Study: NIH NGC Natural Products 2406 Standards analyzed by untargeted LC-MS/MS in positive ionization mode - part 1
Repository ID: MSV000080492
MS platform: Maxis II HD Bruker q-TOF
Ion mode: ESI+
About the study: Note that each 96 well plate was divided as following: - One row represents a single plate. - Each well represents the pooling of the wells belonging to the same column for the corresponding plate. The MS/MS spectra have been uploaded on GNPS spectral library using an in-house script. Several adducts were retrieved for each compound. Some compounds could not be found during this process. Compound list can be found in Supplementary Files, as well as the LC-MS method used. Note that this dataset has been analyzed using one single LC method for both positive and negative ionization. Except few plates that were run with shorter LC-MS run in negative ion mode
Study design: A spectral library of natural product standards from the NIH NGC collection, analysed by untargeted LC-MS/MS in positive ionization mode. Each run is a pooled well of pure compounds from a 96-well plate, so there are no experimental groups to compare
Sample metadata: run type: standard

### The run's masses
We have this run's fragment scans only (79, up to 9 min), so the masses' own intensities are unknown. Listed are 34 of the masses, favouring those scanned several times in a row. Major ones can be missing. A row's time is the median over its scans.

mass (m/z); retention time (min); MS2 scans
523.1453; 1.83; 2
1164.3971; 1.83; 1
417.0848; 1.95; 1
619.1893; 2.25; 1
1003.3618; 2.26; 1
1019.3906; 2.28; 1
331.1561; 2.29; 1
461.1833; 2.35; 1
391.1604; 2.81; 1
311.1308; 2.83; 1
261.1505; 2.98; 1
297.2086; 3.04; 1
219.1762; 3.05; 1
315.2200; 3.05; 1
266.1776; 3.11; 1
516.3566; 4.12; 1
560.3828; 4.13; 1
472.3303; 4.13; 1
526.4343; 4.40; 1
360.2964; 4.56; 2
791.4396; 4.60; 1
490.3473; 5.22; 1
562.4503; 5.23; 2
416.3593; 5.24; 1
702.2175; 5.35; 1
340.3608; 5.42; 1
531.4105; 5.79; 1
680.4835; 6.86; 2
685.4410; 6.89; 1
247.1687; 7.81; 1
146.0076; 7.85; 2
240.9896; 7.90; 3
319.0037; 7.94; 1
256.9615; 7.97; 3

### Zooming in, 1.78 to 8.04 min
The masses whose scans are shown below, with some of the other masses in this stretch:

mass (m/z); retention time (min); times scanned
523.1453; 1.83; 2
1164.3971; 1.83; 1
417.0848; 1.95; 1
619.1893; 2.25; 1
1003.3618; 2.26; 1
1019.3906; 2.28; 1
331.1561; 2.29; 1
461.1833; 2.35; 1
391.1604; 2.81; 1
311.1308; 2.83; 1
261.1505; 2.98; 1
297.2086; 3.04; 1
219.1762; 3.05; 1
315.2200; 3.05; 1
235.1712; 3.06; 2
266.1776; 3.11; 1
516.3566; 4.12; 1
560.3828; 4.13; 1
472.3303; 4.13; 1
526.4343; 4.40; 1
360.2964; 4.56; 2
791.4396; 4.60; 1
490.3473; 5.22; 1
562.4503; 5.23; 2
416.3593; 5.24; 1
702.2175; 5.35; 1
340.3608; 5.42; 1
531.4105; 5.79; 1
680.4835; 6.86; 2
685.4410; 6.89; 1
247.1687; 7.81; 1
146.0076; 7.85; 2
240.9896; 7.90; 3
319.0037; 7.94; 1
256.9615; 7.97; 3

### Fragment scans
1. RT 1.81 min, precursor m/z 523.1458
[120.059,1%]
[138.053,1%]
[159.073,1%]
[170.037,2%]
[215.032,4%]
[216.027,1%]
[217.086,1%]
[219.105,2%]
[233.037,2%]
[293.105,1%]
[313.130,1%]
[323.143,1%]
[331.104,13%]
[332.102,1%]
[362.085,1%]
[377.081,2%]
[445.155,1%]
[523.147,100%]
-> C22H28NaO13+; most likely C22H28O13 as [M+Na]+. No structure assigned. Estimated probability 0.80.
Peak formulas, by exact mass: m/z 523.147 C22H28NaO13+ precursor | m/z 377.081 C16H18NaO9+ | m/z 323.143 C15H24NaO6+ | m/z 313.130 C15H21O7+ | m/z 293.105 C15H17O6+
Possible structures for C22H28O13 [M+Na]+ (probability): COc1cc2ccc(=O)oc2cc1OC1OC(COC2OC(C)C(O)C(O)C2O)C(O)C(O)C1O (0.31) | COc1cc(OC2OC(COC3OC(C)C(O)C(O)C3O)C(O)C(O)C2O)c2oc(=O)ccc2c1 (0.10) | COc1cc2ccc(=O)oc2cc1OC1OC(CO)C(O)C(O)C1OC1OC(C)C(O)C(O)C1O (0.04) | not listed (0.55)

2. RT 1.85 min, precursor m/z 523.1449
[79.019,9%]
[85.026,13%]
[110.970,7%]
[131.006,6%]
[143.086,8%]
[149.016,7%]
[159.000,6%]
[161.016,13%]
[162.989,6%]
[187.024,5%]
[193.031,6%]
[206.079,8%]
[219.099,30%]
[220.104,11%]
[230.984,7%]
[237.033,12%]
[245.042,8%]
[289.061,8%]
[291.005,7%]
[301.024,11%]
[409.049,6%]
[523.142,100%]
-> C22H28NaO13+; most likely C22H28O13 as [M+Na]+. No structure assigned. A better scan would help confirm this. Estimated probability 0.75.
Peak formulas, by exact mass: m/z 523.142 C22H28NaO13+ precursor | m/z 219.099 C11H16NaO3+ | m/z 193.031 C4H10NaO7+ | m/z 187.024 C7H7O6+ | m/z 162.989 C4H3O7+ | m/z 143.086 C11H11+ | m/z 110.970 C2NaO4+ | m/z 85.026 C2H6NaO2+ | m/z 79.019 C5H3O+
Possible structures for C22H28O13 [M+Na]+ (probability): COc1cc2ccc(=O)oc2cc1OC1OC(COC2OC(C)C(O)C(O)C2O)C(O)C(O)C1O (0.22) | COc1cc(OC2OC(COC3OC(C)C(O)C(O)C3O)C(O)C(O)C2O)c2oc(=O)ccc2c1 (0.07) | COc1cc2ccc(=O)oc2cc1OC1OC(CO)C(O)C(O)C1OC1OC(C)C(O)C(O)C1O (0.03) | not listed (0.68)

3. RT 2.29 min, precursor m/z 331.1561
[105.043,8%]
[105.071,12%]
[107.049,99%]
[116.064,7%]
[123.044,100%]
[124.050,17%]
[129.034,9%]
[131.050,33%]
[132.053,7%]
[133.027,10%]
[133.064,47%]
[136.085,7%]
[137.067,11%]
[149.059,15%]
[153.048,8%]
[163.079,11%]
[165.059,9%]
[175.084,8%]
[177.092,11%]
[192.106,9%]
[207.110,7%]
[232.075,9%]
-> Tentatively O=C(CCc1ccc(O)cc1)CC(O)CCc1ccc(O)c(O)c1 or a related isomer (C19H22O5, [M+H]+). Estimated probability 0.56. Likely class: Diarylheptanoids.
Peak formulas, by exact mass: m/z 177.092 C11H13O2+ | m/z 149.059 C9H9O2+ | m/z 133.064 C9H9O+ | m/z 133.027 C8H5O2+ | m/z 131.050 C9H7O+ | m/z 129.034 C9H5O+ | m/z 123.044 C7H7O2+ | m/z 107.049 C7H7O+ | m/z 105.071 C8H9+
Possible structures for C19H22O5 [M+H]+ (probability): O=C(CCc1ccc(O)cc1)CC(O)CCc1ccc(O)c(O)c1 (0.26) | not listed (0.74)

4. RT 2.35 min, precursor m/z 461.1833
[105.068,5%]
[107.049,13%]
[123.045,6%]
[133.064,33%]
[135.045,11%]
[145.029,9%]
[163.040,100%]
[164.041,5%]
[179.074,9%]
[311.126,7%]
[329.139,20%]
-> C24H29O9+; most likely C24H28O9 as [M+H]+. No structure assigned. Estimated probability 0.95. Likely class: Diarylheptanoids.
Peak formulas, by exact mass: m/z 329.139 C19H21O5+ | m/z 311.126 C19H19O4+ | m/z 163.040 C9H7O3+ | m/z 145.029 C9H5O2+ | m/z 135.045 C8H7O2+ | m/z 133.064 C9H9O+ | m/z 123.045 C7H7O2+ | m/z 107.049 C7H7O+
Possible structures for C24H28O9 [M+H]+ (probability): O=C(C=Cc1ccc(O)c(O)c1)CC(CCc1ccc(O)cc1)OC1OCC(O)C(O)C1O (in silico) (0.15) | not listed (0.85)

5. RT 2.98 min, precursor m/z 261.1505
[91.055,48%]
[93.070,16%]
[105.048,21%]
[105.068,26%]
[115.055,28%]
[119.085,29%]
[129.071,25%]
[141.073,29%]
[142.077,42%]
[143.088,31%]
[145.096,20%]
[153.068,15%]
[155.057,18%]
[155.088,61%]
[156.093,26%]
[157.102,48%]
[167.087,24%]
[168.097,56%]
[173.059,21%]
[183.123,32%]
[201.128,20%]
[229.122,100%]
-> Tentative composition C16H21O3+. Estimated probability 0.84.
Peak formulas, by exact mass: m/z 229.122 C15H17O2+ (CH4O lost) | m/z 201.128 C14H17O+ (C2H4O2 lost) | m/z 173.059 C11H9O2+ (C5H12O lost) | m/z 167.087 C13H11+ | m/z 157.102 C12H13+ | m/z 129.071 C10H9+ | m/z 119.085 C9H11+ | m/z 115.055 C9H7+ | m/z 105.068 C8H9+ | m/z 93.070 C7H9+ | m/z 91.055 C7H7+

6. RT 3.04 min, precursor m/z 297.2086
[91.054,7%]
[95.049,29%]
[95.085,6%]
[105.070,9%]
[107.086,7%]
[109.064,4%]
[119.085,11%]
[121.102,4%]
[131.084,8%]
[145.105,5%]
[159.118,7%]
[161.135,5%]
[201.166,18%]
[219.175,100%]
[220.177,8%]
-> The ion is C17H29O4+. Estimated probability 0.99.
Peak formulas, by exact mass: m/z 219.175 C15H23O+ (C2H6O3 lost) | m/z 159.118 C12H15+ | m/z 131.084 C10H11+ | m/z 121.102 C9H13+ | m/z 119.085 C9H11+ | m/z 109.064 C7H9O+ | m/z 107.086 C8H11+ | m/z 105.070 C8H9+ | m/z 95.085 C7H11+ | m/z 95.049 C6H7O+ | m/z 91.054 C7H7+

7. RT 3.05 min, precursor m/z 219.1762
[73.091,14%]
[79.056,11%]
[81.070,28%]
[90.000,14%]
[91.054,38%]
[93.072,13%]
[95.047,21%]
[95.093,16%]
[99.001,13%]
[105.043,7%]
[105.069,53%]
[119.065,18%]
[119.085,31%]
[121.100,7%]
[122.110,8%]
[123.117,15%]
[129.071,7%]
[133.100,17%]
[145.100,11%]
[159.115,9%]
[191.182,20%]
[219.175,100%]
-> The ion is C15H23O+. Estimated probability 0.97.
Peak formulas, by exact mass: m/z 219.175 C15H23O+ precursor | m/z 159.115 C12H15+ (C3H8O lost) | m/z 145.100 C11H13+ (C4H10O lost) | m/z 133.100 C10H13+ (C5H10O lost) | m/z 123.117 C9H15+ (C6H8O lost) | m/z 121.100 C9H13+ (C6H10O lost) | m/z 119.085 C9H11+ | m/z 105.069 C8H9+ | m/z 91.054 C7H7+ | m/z 81.070 C6H9+ | m/z 79.056 C6H7+

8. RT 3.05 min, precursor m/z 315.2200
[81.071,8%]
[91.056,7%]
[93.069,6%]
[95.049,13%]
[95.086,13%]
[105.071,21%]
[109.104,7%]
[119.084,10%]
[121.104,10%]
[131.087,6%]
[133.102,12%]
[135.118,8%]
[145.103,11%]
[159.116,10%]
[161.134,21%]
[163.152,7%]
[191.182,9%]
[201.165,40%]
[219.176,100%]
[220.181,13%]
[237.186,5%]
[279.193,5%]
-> C17H31O5+; most likely C17H30O5 as [M+H]+. No structure assigned. Estimated probability 0.92. Likely class: Prenol lipids.
Peak formulas, by exact mass: m/z 279.193 C17H27O3+ (2 H2O lost) | m/z 237.186 C15H25O2+ (C2H6O3 lost) | m/z 219.176 C15H23O+ | m/z 201.165 C15H21+ | m/z 161.134 C12H17+ | m/z 159.116 C12H15+ | m/z 145.103 C11H13+ | m/z 135.118 C10H15+ | m/z 133.102 C10H13+ | m/z 131.087 C10H11+ | m/z 119.084 C9H11+ | m/z 105.071 C8H9+ | m/z 95.086 C7H11+ | m/z 95.049 C6H7O+ | m/z 93.069 C7H9+ | m/z 91.056 C7H7+ | m/z 81.071 C6H9+

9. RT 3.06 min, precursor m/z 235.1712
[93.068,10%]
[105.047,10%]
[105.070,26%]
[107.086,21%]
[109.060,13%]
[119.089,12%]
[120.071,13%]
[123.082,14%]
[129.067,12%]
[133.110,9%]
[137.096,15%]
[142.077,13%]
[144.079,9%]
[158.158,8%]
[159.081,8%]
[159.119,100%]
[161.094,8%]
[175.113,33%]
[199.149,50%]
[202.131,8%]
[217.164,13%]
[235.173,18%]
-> Tentative composition C15H23O2+.

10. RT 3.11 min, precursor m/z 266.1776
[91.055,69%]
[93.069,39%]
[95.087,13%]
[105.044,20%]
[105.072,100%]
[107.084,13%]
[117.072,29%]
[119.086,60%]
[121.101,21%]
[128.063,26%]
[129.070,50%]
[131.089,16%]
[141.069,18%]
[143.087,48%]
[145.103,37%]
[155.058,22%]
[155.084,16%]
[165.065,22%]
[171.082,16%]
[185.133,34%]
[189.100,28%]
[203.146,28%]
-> The ion is C15H24NO3+. Estimated probability 0.98.
Peak formulas, by exact mass: m/z 185.133 C14H17+ | m/z 171.082 C12H11O+ | m/z 155.084 C12H11+ | m/z 145.103 C11H13+ | m/z 143.087 C11H11+ | m/z 141.069 C11H9+ | m/z 129.070 C10H9+ | m/z 121.101 C9H13+ | m/z 119.086 C9H11+ | m/z 117.072 C9H9+ | m/z 107.084 C8H11+ | m/z 105.072 C8H9+ | m/z 95.087 C7H11+ | m/z 93.069 C7H9+ | m/z 91.055 C7H7+

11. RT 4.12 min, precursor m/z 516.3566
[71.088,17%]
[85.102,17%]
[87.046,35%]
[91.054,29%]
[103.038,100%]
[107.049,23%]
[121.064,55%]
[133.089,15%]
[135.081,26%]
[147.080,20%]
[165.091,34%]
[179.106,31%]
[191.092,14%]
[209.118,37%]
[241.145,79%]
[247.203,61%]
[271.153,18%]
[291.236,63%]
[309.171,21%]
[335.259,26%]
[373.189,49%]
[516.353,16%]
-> [M+NH4]+ of C27H46O8; best candidate, uncertain: CCCCCCCCCc1ccc(OCCOCCOCCOCCOCCOCC(=O)O)cc1. Estimated probability 0.60.
Peak formulas, by exact mass: m/z 516.353 C27H50NO8+ precursor | m/z 373.189 C18H29O8+ | m/z 335.259 C21H35O3+ | m/z 271.153 C14H23O5+ | m/z 241.145 C13H21O4+ | m/z 209.118 C12H17O3+ | m/z 191.092 C8H15O5+ | m/z 179.106 C11H15O2+ | m/z 165.091 C10H13O2+ | m/z 147.080 C10H11O+ | m/z 135.081 C9H11O+ | m/z 121.064 C8H9O+ | m/z 107.049 C7H7O+ | m/z 103.038 C4H7O3+ | m/z 91.054 C7H7+ | m/z 85.102 C6H13+
Possible structures for C27H46O8 [M+NH4]+ (probability): CCCCCCCCCc1ccc(OCCOCCOCCOCCOCCOCC(=O)O)cc1 (0.60) | CCC(C)CCC(CC)c1ccc(OCCOCCOCCOCCOCCOCC(=O)O)cc1 (0.04) | not listed (0.36)

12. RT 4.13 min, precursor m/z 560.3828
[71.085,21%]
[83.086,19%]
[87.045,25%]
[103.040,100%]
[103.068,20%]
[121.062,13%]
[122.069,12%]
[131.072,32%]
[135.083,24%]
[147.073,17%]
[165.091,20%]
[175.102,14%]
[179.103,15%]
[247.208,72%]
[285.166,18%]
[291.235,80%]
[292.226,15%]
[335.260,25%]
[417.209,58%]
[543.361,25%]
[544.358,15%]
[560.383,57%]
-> Tentatively CCCCCCCCCc1ccc(OCCOCCOCCOCCOCCOCCOCC(=O)O)cc1 or a related isomer (C29H50O9, [M+NH4]+). Estimated probability 0.52.
Peak formulas, by exact mass: m/z 560.383 C29H54NO9+ precursor | m/z 417.209 C20H33O9+ | m/z 335.260 C21H35O3+ | m/z 292.226 C18H30NO2+ | m/z 285.166 C22H21+ | m/z 247.208 C17H27O+ | m/z 165.091 C10H13O2+ | m/z 131.072 C6H11O3+ | m/z 103.040 C4H7O3+ | m/z 87.045 C4H7O2+ | m/z 83.086 C6H11+ | m/z 71.085 C5H11+
Possible structures for C29H50O9 [M+NH4]+ (probability): CCCCCCCCCc1ccc(OCCOCCOCCOCCOCCOCCOCC(=O)O)cc1 (0.26) | CCC(C)CCC(CC)c1ccc(OCCOCCOCCOCCOCCOCCOCC(=O)O)cc1 (0.10) | CCCCCCC(C)(C)c1ccc(OCCOCCOCCOCCOCCOCCOCC(=O)O)cc1 (in silico) (0.03) | not listed (0.61)

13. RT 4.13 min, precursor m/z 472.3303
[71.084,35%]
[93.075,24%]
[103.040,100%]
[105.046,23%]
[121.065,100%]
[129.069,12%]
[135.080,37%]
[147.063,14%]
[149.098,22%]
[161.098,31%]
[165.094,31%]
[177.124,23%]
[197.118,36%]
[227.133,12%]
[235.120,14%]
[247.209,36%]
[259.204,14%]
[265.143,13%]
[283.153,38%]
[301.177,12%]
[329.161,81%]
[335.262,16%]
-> Tentatively CCCCCCCCCc1ccc(OCCOCCOCCOCCOCC(=O)O)cc1 or a related isomer (C25H42O7, [M+NH4]+). A better scan would help confirm this. Estimated probability 0.51.
Peak formulas, by exact mass: m/z 329.161 C16H25O7+ | m/z 283.153 C15H23O5+ | m/z 259.204 C18H27O+ | m/z 197.118 C11H17O3+ | m/z 161.098 C11H13O+ | m/z 149.098 C10H13O+ | m/z 135.080 C9H11O+ | m/z 129.069 C10H9+ | m/z 121.065 C8H9O+ | m/z 103.040 C4H7O3+ | m/z 71.084 C5H11+
Possible structures for C25H42O7 [M+NH4]+ (probability): CCCCCCCCCc1ccc(OCCOCCOCCOCCOCC(=O)O)cc1 (0.17) | CCC(C)CCC(CC)c1ccc(OCCOCCOCCOCCOCC(=O)O)cc1 (0.08) | CCCCCCC(C)(C)c1ccc(OCCOCCOCCOCCOCC(=O)O)cc1 (in silico) (0.04) | not listed (0.71)

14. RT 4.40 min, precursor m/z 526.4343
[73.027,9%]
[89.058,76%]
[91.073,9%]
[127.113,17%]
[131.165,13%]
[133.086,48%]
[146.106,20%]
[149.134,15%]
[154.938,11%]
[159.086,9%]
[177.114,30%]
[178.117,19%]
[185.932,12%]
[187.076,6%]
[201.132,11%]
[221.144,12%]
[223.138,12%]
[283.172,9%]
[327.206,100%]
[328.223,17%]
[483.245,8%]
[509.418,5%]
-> Tentative composition C27H60NO8+. A better scan would help confirm this. Much of the strong signal is not assigned to this ion.

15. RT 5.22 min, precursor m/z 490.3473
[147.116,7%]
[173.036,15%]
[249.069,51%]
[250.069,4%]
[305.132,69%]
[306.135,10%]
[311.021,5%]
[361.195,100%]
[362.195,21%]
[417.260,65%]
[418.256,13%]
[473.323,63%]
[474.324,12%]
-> Tentative composition C29H49NO3P+. Estimated probability 0.74. Likely class: Benzene and substituted derivatives. A better scan would help confirm this.
Peak formulas, by exact mass: m/z 473.323 C29H46O3P+ (NH3 lost) | m/z 418.256 C24H37NO3P+ (C5H12 lost) | m/z 417.260 C25H38O3P+ (C4H11N lost) | m/z 361.195 C21H30O3P+ | m/z 305.132 C17H22O3P+ | m/z 173.036 C7H10O3P+ | m/z 147.116 C11H15+
Possible structures for C29H45O3P [M+NH4]+ (probability): bis(2,4-ditert-butylphenyl) methyl phosphite, COP(Oc1ccc(C(C)(C)C)cc1C(C)(C)C)Oc1ccc(C(C)(C)C)cc1C(C)(C)C (0.25) | CC(C)(C)c1ccc(OP(C)(=O)Oc2ccc(C(C)(C)C)cc2C(C)(C)C)c(C(C)(C)C)c1 (0.07) | not listed (0.68)

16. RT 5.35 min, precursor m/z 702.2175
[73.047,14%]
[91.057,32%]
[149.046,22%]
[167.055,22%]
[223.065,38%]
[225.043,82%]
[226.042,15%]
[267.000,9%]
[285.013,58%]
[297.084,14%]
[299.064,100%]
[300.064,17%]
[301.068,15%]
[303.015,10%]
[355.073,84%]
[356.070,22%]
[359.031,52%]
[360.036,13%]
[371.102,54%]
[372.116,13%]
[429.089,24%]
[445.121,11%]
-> Likely siloxane background ion. Estimated probability 0.95.

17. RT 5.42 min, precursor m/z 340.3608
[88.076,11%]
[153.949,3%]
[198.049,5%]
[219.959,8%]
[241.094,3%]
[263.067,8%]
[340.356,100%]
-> The ion is C22H46NO+. A better scan would help confirm this.

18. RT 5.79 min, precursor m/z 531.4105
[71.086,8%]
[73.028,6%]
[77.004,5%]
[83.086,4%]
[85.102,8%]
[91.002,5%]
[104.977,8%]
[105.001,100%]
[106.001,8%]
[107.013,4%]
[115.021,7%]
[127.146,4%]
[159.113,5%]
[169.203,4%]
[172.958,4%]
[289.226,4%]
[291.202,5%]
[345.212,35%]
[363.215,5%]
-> C30H59O5S+; most likely C30H58O5S as [M+H]+. No structure assigned. Estimated probability 0.95. Likely class: Carboxylic acids and derivatives.
Peak formulas, by exact mass: m/z 345.212 C18H33O4S+ | m/z 291.202 C15H31O3S+ | m/z 115.021 C5H7OS+ | m/z 105.001 C3H5O2S+ | m/z 91.002 C2H3O4+ | m/z 85.102 C6H13+ | m/z 83.086 C6H11+ | m/z 73.028 C3H5O2+ | m/z 71.086 C5H11+

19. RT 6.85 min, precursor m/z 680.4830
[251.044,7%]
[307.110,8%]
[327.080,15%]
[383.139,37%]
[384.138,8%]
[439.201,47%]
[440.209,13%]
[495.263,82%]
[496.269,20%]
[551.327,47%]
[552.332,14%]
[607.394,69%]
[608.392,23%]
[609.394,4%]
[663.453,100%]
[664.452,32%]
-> The ion is C42H67NO4P+. Estimated probability 0.94. Likely class: Organic phosphoric acids and derivatives.
Peak formulas, by exact mass: m/z 664.452 C41H63NO4P+ (CH4 lost) | m/z 663.453 C42H64O4P+ (NH3 lost) | m/z 608.392 C37H55NO4P+ (C5H12 lost) | m/z 607.394 C38H56O4P+ (C4H11N lost) | m/z 551.327 C34H48O4P+ | m/z 495.263 C30H40O4P+ | m/z 439.201 C26H32O4P+ | m/z 384.138 C21H23NO4P+ | m/z 383.139 C22H24O4P+

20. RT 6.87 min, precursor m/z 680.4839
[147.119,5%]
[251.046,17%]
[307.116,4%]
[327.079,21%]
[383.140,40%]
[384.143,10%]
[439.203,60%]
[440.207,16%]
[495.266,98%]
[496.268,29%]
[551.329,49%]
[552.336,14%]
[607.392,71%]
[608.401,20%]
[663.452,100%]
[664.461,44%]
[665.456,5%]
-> [M+NH4]+ of C42H63O4P, probably Tris(2,4-di-tert-butylphenyl)phosphate, CC(C)(C)c1ccc(OP(=O)(Oc2ccc(C(C)(C)C)cc2C(C)(C)C)Oc2ccc(C(C)(C)C)cc2C(C)(C)C)c(C(C)(C)C)c1. Estimated probability 0.84. Likely class: Organic phosphoric acids and derivatives.
Peak formulas, by exact mass: m/z 663.452 C42H64O4P+ (NH3 lost) | m/z 607.392 C38H56O4P+ (C4H11N lost) | m/z 551.329 C34H48O4P+ | m/z 495.266 C30H40O4P+ | m/z 439.203 C26H32O4P+ | m/z 383.140 C22H24O4P+ | m/z 251.046 C12H12O4P+
Possible structures for C42H63O4P [M+NH4]+ (probability): Tris(2,4-di-tert-butylphenyl)phosphate, CC(C)(C)c1ccc(OP(=O)(Oc2ccc(C(C)(C)C)cc2C(C)(C)C)Oc2ccc(C(C)(C)C)cc2C(C)(C)C)c(C(C)(C)C)c1 (0.84) | not listed (0.16)

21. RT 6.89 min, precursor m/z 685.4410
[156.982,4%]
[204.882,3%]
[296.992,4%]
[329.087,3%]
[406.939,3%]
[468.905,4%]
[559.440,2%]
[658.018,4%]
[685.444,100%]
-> Elutes with scan 20, and the two masses fit one molecule, C42H63O4P, as [M+NH4]+ there and [M+Na]+ here. So this ion is probably C42H63NaO4P+.

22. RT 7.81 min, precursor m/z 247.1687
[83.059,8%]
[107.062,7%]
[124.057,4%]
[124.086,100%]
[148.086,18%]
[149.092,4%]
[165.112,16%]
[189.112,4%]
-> Tentative composition C12H19N6+. Estimated probability 0.74.
Peak formulas, by exact mass: m/z 189.112 C10H13N4+ (C2H6N2 lost) | m/z 165.112 C8H13N4+ (C4H6N2 lost) | m/z 148.086 C8H10N3+ (C4H9N3 lost) | m/z 124.086 C6H10N3+ | m/z 107.062 C6H7N2+ | m/z 83.059 C4H7N2+

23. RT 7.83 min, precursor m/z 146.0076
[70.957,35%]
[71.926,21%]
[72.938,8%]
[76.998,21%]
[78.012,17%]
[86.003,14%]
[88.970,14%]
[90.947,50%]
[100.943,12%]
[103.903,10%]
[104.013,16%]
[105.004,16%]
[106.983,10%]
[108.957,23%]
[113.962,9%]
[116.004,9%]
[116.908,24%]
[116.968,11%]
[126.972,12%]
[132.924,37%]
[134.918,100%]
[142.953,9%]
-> Likely inorganic or metal-containing ion. A better scan would help confirm this. Estimated probability 0.77.

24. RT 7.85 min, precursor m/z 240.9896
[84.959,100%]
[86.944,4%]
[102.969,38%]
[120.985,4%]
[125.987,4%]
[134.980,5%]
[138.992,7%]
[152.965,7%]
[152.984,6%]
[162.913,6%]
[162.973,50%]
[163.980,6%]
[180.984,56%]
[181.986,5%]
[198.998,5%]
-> Likely inorganic or metal-containing ion. Estimated probability 0.80.

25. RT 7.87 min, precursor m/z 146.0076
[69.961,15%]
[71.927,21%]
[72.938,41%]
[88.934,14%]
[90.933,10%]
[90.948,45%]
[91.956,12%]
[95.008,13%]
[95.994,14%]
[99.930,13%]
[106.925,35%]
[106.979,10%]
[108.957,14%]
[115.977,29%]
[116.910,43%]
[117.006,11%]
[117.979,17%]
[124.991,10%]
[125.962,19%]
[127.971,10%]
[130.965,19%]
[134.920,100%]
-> Likely inorganic or metal-containing ion. A better scan would help confirm this. Estimated probability 0.76.

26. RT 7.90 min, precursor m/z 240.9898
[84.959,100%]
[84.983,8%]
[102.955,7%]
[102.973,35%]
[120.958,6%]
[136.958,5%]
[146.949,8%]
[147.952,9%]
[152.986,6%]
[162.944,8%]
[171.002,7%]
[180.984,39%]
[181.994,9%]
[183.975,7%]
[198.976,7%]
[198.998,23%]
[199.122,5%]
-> Likely inorganic or metal-containing ion. Estimated probability 0.80.

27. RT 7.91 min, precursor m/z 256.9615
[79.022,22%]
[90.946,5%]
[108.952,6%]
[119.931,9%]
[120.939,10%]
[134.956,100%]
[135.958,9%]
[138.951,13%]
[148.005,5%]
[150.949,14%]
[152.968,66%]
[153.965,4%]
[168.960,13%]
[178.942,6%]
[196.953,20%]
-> Likely inorganic or metal-containing ion. Estimated probability 0.80.

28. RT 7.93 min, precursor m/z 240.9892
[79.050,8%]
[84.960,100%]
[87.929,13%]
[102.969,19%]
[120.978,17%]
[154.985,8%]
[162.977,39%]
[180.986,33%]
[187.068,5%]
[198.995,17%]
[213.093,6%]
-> Likely inorganic or metal-containing ion. Estimated probability 0.80.

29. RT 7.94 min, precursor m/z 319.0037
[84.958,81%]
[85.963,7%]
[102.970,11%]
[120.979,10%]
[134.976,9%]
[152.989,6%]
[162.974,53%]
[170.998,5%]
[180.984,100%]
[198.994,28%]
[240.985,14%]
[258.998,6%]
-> Likely inorganic or metal-containing ion. Estimated probability 0.80.

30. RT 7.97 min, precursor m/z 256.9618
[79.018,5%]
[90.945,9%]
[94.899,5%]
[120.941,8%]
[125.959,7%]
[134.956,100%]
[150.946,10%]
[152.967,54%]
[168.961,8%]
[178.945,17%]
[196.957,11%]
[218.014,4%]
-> Likely inorganic or metal-containing ion. Estimated probability 0.80.

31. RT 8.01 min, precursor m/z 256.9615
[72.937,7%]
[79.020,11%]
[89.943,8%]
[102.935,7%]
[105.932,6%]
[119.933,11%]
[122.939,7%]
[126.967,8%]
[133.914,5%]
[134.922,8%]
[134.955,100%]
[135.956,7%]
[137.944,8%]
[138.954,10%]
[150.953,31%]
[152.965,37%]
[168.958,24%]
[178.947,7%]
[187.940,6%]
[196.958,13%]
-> Likely inorganic or metal-containing ion. Estimated probability 0.80.

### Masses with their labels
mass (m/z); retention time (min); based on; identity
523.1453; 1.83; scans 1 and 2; probably C22H28O13 [M+Na]+
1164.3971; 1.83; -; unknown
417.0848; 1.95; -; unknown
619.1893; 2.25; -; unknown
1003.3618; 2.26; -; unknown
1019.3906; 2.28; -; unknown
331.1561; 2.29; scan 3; tentatively O=C(CCc1ccc(O)cc1)CC(O)CCc1ccc(O)c(O)c1 or an isomer, C19H22O5 [M+H]+
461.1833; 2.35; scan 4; probably C24H28O9 [M+H]+
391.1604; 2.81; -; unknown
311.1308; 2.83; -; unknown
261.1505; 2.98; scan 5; tentatively C16H21O3+
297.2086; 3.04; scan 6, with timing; probably [M+H-H2O]+ of the molecule that gives 315.2200 (C17H30O5)
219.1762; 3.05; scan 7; C15H23O+
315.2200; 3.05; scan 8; probably C17H30O5 [M+H]+
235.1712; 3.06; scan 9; tentatively C15H23O2+
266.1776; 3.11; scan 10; C15H24NO3+
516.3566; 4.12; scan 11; tentatively CCCCCCCCCc1ccc(OCCOCCOCCOCCOCCOCC(=O)O)cc1, C27H46O8 [M+NH4]+, usually a lab contaminant
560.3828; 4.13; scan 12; tentatively CCCCCCCCCc1ccc(OCCOCCOCCOCCOCCOCCOCC(=O)O)cc1 or an isomer, C29H50O9 [M+NH4]+, usually a lab contaminant
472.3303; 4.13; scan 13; tentatively CCCCCCCCCc1ccc(OCCOCCOCCOCCOCC(=O)O)cc1 or an isomer, C25H42O7 [M+NH4]+, usually a lab contaminant
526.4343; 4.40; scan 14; tentatively C27H60NO8+ (the spectrum may be mixed)
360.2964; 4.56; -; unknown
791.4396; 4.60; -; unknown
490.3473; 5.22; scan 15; tentatively C29H49NO3P+
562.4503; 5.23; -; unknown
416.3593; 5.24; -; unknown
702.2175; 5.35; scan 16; probably a siloxane background ion
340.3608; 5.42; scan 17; probably C22H46NO+
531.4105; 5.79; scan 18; probably C30H58O5S [M+H]+
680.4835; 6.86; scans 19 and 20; likely Tris(2,4-di-tert-butylphenyl)phosphate, C42H63O4P [M+NH4]+, usually a lab contaminant
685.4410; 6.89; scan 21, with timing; probably [M+Na]+ of the molecule that gives 680.4835 (likely Tris(2,4-di-tert-butylphenyl)phosphate), usually a lab contaminant
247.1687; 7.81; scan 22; tentatively C12H19N6+
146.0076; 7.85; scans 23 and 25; probably an inorganic or metal-containing ion
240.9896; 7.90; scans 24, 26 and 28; probably an inorganic or metal-containing ion
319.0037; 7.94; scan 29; probably an inorganic or metal-containing ion
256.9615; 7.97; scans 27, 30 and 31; probably an inorganic or metal-containing ion

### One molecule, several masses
- At 3.05 min, 2 masses probably come from one molecule, C17H30O5: 315.2200 [M+H]+ and 297.2086 [M+H-H2O]+.
- At 6.86 min, 2 masses probably come from one molecule, likely Tris(2,4-di-tert-butylphenyl)phosphate (C42H63O4P), usually a lab contaminant: 680.4835 [M+NH4]+ and 685.4410 [M+Na]+.